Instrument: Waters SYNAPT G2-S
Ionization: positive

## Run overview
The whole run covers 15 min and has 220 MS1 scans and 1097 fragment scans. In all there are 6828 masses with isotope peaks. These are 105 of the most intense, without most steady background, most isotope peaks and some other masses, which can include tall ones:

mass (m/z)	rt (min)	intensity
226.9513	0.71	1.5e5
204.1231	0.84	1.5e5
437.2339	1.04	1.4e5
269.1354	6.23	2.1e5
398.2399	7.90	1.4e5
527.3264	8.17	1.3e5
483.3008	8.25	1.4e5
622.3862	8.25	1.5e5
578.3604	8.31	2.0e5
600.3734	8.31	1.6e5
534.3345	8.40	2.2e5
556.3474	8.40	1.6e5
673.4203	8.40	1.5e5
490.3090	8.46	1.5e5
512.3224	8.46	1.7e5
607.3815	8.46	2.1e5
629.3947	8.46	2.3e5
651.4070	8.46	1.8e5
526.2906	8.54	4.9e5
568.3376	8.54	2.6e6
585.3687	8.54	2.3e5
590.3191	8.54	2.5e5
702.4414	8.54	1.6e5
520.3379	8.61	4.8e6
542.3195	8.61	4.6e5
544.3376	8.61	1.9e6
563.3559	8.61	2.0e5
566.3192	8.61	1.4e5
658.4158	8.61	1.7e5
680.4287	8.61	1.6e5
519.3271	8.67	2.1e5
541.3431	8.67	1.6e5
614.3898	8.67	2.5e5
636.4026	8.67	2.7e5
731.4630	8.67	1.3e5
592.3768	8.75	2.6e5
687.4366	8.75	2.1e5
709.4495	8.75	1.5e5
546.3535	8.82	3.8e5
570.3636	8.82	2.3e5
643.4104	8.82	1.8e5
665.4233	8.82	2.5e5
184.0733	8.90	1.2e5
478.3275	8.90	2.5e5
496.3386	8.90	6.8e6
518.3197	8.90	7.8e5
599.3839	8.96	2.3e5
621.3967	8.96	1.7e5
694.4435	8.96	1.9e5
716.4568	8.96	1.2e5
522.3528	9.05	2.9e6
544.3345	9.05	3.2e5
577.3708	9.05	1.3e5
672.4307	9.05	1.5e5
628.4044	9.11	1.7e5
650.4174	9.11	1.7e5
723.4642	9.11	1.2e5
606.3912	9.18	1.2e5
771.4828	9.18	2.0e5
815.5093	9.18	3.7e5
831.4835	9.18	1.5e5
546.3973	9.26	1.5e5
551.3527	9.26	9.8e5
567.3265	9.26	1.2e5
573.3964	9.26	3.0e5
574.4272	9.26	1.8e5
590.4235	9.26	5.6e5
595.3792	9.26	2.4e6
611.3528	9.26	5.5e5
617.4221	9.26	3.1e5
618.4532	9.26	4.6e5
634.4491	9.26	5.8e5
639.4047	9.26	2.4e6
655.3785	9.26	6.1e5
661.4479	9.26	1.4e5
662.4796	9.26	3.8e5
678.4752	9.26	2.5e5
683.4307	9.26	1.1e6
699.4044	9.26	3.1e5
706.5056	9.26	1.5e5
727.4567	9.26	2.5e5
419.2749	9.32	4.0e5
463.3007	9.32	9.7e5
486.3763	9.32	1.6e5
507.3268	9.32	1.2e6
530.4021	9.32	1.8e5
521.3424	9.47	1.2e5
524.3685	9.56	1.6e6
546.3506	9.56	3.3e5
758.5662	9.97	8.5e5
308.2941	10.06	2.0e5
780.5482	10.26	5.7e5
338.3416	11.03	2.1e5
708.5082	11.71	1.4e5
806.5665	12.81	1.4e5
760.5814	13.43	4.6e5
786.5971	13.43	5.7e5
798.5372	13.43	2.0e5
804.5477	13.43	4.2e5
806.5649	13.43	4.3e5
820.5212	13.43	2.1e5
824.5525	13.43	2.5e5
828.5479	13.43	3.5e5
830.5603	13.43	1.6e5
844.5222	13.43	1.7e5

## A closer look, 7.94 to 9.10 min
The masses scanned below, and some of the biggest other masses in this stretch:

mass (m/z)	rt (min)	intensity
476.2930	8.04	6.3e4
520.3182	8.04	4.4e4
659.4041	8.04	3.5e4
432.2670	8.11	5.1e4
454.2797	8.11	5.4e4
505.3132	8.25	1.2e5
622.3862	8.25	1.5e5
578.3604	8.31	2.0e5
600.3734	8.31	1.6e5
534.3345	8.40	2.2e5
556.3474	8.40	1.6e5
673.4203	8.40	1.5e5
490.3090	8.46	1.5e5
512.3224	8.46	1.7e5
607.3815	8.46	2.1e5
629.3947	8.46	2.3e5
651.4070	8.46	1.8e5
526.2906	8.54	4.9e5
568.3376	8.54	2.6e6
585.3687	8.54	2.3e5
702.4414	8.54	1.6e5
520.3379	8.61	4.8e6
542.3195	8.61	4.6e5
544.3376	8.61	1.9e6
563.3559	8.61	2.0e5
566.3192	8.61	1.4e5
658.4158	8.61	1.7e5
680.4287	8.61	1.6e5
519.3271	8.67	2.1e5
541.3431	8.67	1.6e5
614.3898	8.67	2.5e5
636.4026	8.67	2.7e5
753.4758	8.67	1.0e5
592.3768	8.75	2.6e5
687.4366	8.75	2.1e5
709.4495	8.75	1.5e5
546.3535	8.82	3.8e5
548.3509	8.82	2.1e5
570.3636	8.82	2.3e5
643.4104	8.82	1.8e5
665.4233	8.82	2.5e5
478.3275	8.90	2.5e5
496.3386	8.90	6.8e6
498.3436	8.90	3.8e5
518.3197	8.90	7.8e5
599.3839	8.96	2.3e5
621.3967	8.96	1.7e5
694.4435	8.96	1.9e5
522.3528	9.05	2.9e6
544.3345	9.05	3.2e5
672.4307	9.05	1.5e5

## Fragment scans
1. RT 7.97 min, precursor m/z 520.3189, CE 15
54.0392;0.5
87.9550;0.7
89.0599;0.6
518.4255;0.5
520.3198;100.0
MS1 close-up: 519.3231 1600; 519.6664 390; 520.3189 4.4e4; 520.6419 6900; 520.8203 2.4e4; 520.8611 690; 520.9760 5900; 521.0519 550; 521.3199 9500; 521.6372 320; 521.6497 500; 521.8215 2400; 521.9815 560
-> Reads as multiply charged ion. Another ion of the same compound would help confirm this.

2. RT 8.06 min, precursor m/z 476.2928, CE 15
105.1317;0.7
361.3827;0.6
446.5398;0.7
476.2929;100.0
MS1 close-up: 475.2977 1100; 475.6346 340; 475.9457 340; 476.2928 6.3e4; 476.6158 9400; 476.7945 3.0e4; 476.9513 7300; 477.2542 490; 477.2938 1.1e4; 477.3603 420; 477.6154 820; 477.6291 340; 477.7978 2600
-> Reads as multiply charged ion. Another ion of the same compound would help confirm this.

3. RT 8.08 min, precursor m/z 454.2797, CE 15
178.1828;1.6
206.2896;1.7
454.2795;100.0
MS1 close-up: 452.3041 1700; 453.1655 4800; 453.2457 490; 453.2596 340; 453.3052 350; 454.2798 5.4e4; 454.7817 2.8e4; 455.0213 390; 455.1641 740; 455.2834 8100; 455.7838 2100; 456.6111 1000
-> Reads as multiply charged ion. Another ion of the same compound would help confirm this.

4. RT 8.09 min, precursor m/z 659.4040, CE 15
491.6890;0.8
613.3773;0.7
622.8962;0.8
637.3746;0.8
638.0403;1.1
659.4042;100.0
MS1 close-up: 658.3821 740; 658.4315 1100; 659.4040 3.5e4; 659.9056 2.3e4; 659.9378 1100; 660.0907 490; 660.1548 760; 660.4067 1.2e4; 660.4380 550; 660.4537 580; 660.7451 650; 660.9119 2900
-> Reads as multiply charged ion. Another ion of the same compound would help confirm this.

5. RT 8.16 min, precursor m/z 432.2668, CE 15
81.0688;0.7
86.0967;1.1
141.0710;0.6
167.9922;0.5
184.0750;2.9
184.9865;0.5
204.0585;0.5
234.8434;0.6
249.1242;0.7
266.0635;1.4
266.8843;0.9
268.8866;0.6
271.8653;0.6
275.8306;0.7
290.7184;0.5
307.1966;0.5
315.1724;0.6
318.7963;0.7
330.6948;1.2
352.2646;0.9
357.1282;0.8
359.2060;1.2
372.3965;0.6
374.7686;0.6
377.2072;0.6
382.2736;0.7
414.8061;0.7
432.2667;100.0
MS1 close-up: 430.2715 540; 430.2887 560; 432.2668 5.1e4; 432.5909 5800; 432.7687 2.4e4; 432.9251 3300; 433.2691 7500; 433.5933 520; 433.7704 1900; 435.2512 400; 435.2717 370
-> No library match. No confident formula.

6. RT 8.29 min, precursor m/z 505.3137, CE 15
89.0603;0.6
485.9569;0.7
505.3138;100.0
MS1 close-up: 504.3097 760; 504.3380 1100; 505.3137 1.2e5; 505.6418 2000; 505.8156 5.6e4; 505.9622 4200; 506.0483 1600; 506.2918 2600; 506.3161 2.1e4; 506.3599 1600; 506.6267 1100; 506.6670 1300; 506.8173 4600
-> Reads as multiply charged ion. Another ion of the same compound would help confirm this.

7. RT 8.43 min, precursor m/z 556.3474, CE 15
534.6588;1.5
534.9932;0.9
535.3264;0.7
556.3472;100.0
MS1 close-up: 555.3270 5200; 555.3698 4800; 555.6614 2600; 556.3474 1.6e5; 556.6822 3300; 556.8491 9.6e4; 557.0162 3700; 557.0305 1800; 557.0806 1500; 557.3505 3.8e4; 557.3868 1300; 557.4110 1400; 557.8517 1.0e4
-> Reads as multiply charged ion. Another ion of the same compound would help confirm this.

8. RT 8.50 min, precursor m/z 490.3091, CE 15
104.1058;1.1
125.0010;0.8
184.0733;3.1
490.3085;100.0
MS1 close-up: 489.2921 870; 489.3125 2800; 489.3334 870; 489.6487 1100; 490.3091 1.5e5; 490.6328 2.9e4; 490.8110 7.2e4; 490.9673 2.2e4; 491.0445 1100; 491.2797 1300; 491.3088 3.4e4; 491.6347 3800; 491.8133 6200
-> Reads as multiply charged ion. Another ion of the same compound would help confirm this.

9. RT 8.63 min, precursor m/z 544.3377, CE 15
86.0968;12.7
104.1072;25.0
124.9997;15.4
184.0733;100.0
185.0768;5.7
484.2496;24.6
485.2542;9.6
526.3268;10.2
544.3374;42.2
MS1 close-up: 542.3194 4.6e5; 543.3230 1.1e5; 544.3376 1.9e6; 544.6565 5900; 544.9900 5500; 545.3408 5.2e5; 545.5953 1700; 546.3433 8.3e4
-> Level 3: LPC 20:4 | C28H50NO7P | [M+H]+.
Fragment ions:
  544.3374 = precursor
  526.3268 = C28H49NO6P+ (H2O lost)
  184.0733 = C5H15NO4P+
  124.9997 = C2H6O4P+
  104.1072 = C5H14NO+
  86.0968 = C5H12N+

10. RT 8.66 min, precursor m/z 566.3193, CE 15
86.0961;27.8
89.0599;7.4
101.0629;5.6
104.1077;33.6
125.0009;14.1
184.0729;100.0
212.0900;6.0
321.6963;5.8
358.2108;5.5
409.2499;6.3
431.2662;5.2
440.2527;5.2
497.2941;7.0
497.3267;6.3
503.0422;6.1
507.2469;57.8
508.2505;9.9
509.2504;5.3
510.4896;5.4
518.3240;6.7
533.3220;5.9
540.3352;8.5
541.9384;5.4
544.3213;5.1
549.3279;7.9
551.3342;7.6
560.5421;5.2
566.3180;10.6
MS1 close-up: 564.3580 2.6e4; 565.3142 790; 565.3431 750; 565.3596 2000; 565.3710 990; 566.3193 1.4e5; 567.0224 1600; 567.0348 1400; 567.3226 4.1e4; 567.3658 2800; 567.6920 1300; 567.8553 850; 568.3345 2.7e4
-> Appears at about the same time as scan 9, and the two masses fit one molecule, C28H50NO7P, as [M+H]+ there and [M+Na]+ here. That would make the ion C28H50NNaO7P+.
Fragment ions:
  566.3180 = precursor
  507.2469 = C25H41NaO7P+ (C3H9N lost)
  440.2527 = C21H40NNaO5P+ (C7H10O2 lost)
  358.2108 = C16H34NNaO4P+
  212.0900 = C8H15NNaO4+
  104.1077 = C5H14NO+
  86.0961 = C5H12N+

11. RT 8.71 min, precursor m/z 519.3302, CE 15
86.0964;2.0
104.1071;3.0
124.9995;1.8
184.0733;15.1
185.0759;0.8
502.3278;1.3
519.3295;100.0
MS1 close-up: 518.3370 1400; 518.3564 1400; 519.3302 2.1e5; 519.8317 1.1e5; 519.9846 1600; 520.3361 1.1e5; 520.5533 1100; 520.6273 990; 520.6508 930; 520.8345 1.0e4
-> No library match. No confident formula.

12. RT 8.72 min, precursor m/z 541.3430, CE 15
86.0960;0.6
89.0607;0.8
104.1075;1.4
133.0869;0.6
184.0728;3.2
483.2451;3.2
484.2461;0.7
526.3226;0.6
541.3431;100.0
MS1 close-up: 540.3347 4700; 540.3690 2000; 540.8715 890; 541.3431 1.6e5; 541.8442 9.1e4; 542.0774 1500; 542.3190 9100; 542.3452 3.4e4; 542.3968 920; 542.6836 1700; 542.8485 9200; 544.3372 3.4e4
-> Reads as multiply charged ion. Another ion of the same compound would help confirm this.

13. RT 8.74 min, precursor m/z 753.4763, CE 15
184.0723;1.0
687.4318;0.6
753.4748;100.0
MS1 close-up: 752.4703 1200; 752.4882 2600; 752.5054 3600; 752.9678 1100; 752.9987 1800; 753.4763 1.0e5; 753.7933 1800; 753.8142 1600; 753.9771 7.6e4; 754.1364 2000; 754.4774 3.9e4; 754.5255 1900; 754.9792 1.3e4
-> Reads as multiply charged ion. Another ion of the same compound would help confirm this.

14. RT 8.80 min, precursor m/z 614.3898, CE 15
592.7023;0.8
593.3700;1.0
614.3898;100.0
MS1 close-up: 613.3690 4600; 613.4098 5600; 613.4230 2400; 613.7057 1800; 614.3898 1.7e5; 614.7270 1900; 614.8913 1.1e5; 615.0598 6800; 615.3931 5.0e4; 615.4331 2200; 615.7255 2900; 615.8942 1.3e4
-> Reads as multiply charged ion. Another ion of the same compound would help confirm this.

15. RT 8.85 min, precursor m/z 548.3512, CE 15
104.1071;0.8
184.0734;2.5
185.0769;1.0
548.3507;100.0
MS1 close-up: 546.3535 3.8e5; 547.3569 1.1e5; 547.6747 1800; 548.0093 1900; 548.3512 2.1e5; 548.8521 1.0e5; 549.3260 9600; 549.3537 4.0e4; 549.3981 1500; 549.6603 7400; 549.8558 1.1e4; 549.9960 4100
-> Reads as multiply charged ion. Another ion of the same compound would help confirm this.

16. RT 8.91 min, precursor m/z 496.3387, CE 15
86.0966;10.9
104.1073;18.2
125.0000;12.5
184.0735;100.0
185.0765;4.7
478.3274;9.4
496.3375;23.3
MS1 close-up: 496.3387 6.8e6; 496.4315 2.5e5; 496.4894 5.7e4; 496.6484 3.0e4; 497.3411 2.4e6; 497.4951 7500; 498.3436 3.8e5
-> [M+H]+ of LPC 16:0, C24H50NO7P (rule-based lipid annotation).
Fragment ions:
  496.3375 = precursor
  478.3274 = C24H49NO6P+ (H2O lost)
  184.0735 = C5H15NO4P+
  125.0000 = C2H6O4P+
  104.1073 = C5H14NO+
  86.0966 = C5H12N+

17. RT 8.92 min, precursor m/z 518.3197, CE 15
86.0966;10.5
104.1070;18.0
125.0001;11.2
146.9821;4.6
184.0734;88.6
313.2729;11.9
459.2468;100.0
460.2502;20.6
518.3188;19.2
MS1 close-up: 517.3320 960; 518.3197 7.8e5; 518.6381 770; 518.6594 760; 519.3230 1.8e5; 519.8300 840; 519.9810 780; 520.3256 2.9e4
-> Comes out with scan 16, and the two masses fit one molecule, C24H50NO7P, as [M+H]+ there and [M+Na]+ here. Tentatively the lipid LPC 16:0 (C24H50NO7P, [M+Na]+).
Fragment ions:
  518.3188 = precursor
  459.2468 = C21H41NaO7P+ (C3H9N lost)
  313.2729 = C19H37O3+
  146.9821 = C2H5NaO4P+
  104.1070 = C5H14NO+
  86.0966 = C5H12N+

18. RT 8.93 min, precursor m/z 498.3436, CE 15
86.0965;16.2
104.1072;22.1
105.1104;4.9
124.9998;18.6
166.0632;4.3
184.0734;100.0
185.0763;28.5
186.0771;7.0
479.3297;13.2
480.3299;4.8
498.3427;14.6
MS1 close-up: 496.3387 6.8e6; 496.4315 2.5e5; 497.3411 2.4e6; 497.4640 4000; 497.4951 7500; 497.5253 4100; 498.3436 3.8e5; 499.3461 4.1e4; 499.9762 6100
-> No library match. No confident formula.

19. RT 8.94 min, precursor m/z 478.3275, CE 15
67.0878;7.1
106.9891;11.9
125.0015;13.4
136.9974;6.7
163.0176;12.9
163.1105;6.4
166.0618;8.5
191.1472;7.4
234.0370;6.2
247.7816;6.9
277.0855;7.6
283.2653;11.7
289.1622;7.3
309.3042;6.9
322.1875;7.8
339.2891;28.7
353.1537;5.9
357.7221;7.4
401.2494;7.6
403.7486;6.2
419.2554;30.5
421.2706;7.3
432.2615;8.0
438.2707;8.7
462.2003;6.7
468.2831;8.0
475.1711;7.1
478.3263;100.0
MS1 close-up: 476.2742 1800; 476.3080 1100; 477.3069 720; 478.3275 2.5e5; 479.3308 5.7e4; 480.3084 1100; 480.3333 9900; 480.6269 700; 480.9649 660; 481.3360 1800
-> Tentative composition C24H49NO6P+. A better scan would help confirm this.

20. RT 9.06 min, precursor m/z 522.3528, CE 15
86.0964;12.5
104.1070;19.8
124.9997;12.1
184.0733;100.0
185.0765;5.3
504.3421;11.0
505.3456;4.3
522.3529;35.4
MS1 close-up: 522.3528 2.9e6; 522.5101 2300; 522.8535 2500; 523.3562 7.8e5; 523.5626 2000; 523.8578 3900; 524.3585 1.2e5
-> LPC 18:1, C26H52NO7P, [M+H]+; lysophosphatidylcholine by its class-specific fragments. The chain is known only by its carbons and double bonds.
Fragment ions:
  522.3529 = precursor
  504.3421 = C26H51NO6P+ (H2O lost)
  184.0733 = C5H15NO4P+
  124.9997 = C2H6O4P+
  104.1070 = C5H14NO+
  86.0964 = C5H12N+

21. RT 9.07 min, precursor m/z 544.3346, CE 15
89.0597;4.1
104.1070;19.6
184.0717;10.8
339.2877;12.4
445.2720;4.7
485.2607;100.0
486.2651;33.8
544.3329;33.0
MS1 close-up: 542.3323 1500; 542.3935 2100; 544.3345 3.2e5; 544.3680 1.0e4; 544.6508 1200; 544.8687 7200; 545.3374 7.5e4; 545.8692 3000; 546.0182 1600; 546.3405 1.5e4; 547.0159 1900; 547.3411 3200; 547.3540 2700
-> Comes out with scan 20, and the two masses fit one molecule, C26H52NO7P, as [M+H]+ there and [M+Na]+ here. That would make the ion C26H52NNaO7P+.

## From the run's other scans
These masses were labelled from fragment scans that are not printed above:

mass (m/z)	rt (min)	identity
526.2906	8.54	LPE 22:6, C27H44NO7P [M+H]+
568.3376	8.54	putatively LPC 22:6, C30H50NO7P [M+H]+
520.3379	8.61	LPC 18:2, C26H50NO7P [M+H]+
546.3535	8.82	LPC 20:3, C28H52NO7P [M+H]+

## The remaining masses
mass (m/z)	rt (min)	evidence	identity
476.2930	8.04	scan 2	probably a multiply charged ion, in a PEG-type series, so probably a contaminant
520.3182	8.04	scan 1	probably a multiply charged ion
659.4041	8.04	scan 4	probably a multiply charged ion, in a PEG-type series, so probably a contaminant
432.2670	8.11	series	probably an ethoxylated polymer, one of a series 44.026 Da apart in neutral mass
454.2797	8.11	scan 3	probably a multiply charged ion, in a PEG-type series, so probably a contaminant
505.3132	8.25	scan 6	probably a multiply charged ion, in a PEG-type series, so probably a contaminant
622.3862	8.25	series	probably an ethoxylated polymer, one of a series 44.026 Da apart in neutral mass
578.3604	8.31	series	probably an ethoxylated polymer, one of a series 44.026 Da apart in neutral mass
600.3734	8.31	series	probably an ethoxylated polymer, one of a series 44.026 Da apart in neutral mass
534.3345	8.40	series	probably an ethoxylated polymer, one of a series 44.026 Da apart in neutral mass
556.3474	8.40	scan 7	probably a multiply charged ion, in a PEG-type series, so probably a contaminant
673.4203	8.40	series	probably an ethoxylated polymer, one of a series 44.026 Da apart in neutral mass
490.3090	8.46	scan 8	probably a multiply charged ion, in a PEG-type series, so probably a contaminant
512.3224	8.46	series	probably an ethoxylated polymer, one of a series 44.026 Da apart in neutral mass
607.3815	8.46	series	probably an ethoxylated polymer, one of a series 44.026 Da apart in neutral mass
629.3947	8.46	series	probably an ethoxylated polymer, one of a series 44.026 Da apart in neutral mass
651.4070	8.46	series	probably an ethoxylated polymer, one of a series 44.026 Da apart in neutral mass
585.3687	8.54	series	probably an ethoxylated polymer, one of a series 44.026 Da apart in neutral mass
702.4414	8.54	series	probably an ethoxylated polymer, one of a series 44.026 Da apart in neutral mass
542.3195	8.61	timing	probably [M+Na]+ of the molecule that gives 520.3379 (LPC 18:2)
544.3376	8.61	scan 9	LPC 20:4, C28H50NO7P [M+H]+
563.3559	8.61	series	probably an ethoxylated polymer, one of a series 44.026 Da apart in neutral mass
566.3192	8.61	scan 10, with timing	probably [M+Na]+ of the molecule that gives 544.3376 (LPC 20:4)
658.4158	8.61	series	probably an ethoxylated polymer, one of a series 44.026 Da apart in neutral mass
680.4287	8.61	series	probably an ethoxylated polymer, one of a series 44.026 Da apart in neutral mass
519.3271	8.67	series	probably an ethoxylated polymer, one of a series 44.026 Da apart in neutral mass
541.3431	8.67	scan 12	probably a multiply charged ion, in a PEG-type series, so probably a contaminant
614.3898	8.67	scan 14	probably a multiply charged ion, in a PEG-type series, so probably a contaminant
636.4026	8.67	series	probably an ethoxylated polymer, one of a series 44.026 Da apart in neutral mass
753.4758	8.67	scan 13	probably a multiply charged ion, in a PEG-type series, so probably a contaminant
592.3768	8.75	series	probably an ethoxylated polymer, one of a series 44.026 Da apart in neutral mass
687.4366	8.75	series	probably an ethoxylated polymer, one of a series 44.026 Da apart in neutral mass
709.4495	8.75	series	probably an ethoxylated polymer, one of a series 44.026 Da apart in neutral mass
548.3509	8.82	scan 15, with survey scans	probably an isotope peak of 546.3535
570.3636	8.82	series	probably an ethoxylated polymer, one of a series 44.026 Da apart in neutral mass
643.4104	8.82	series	probably an ethoxylated polymer, one of a series 44.026 Da apart in neutral mass
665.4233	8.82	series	probably an ethoxylated polymer, one of a series 44.026 Da apart in neutral mass
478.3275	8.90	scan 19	tentatively C24H49NO6P+
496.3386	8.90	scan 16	LPC 16:0, C24H50NO7P [M+H]+
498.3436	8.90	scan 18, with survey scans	probably an isotope peak of 496.3386
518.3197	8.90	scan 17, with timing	probably [M+Na]+ of the molecule that gives 496.3386 (LPC 16:0)
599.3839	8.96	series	probably an ethoxylated polymer, one of a series 44.026 Da apart in neutral mass
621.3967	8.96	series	probably an ethoxylated polymer, one of a series 44.026 Da apart in neutral mass
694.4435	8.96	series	probably an ethoxylated polymer, one of a series 44.026 Da apart in neutral mass
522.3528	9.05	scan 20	LPC 18:1, C26H52NO7P [M+H]+
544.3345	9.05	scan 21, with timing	probably [M+Na]+ of the molecule that gives 522.3528 (LPC 18:1)
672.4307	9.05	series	probably an ethoxylated polymer, one of a series 44.026 Da apart in neutral mass

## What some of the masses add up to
- At 8.61 min, 2 masses probably come from one molecule, LPC 20:4 (C28H50NO7P): 544.3376 [M+H]+ and 566.3192 [M+Na]+.
- At 8.61 min, 2 masses probably come from one molecule, LPC 18:2 (C26H50NO7P): 520.3379 [M+H]+ and 542.3195 [M+Na]+.
- At 8.90 min, 2 masses probably come from one molecule, LPC 16:0 (C24H50NO7P): 496.3386 [M+H]+ and 518.3197 [M+Na]+.
- At 9.05 min, 2 masses probably come from one molecule, LPC 18:1 (C26H52NO7P): 522.3528 [M+H]+ and 544.3345 [M+Na]+.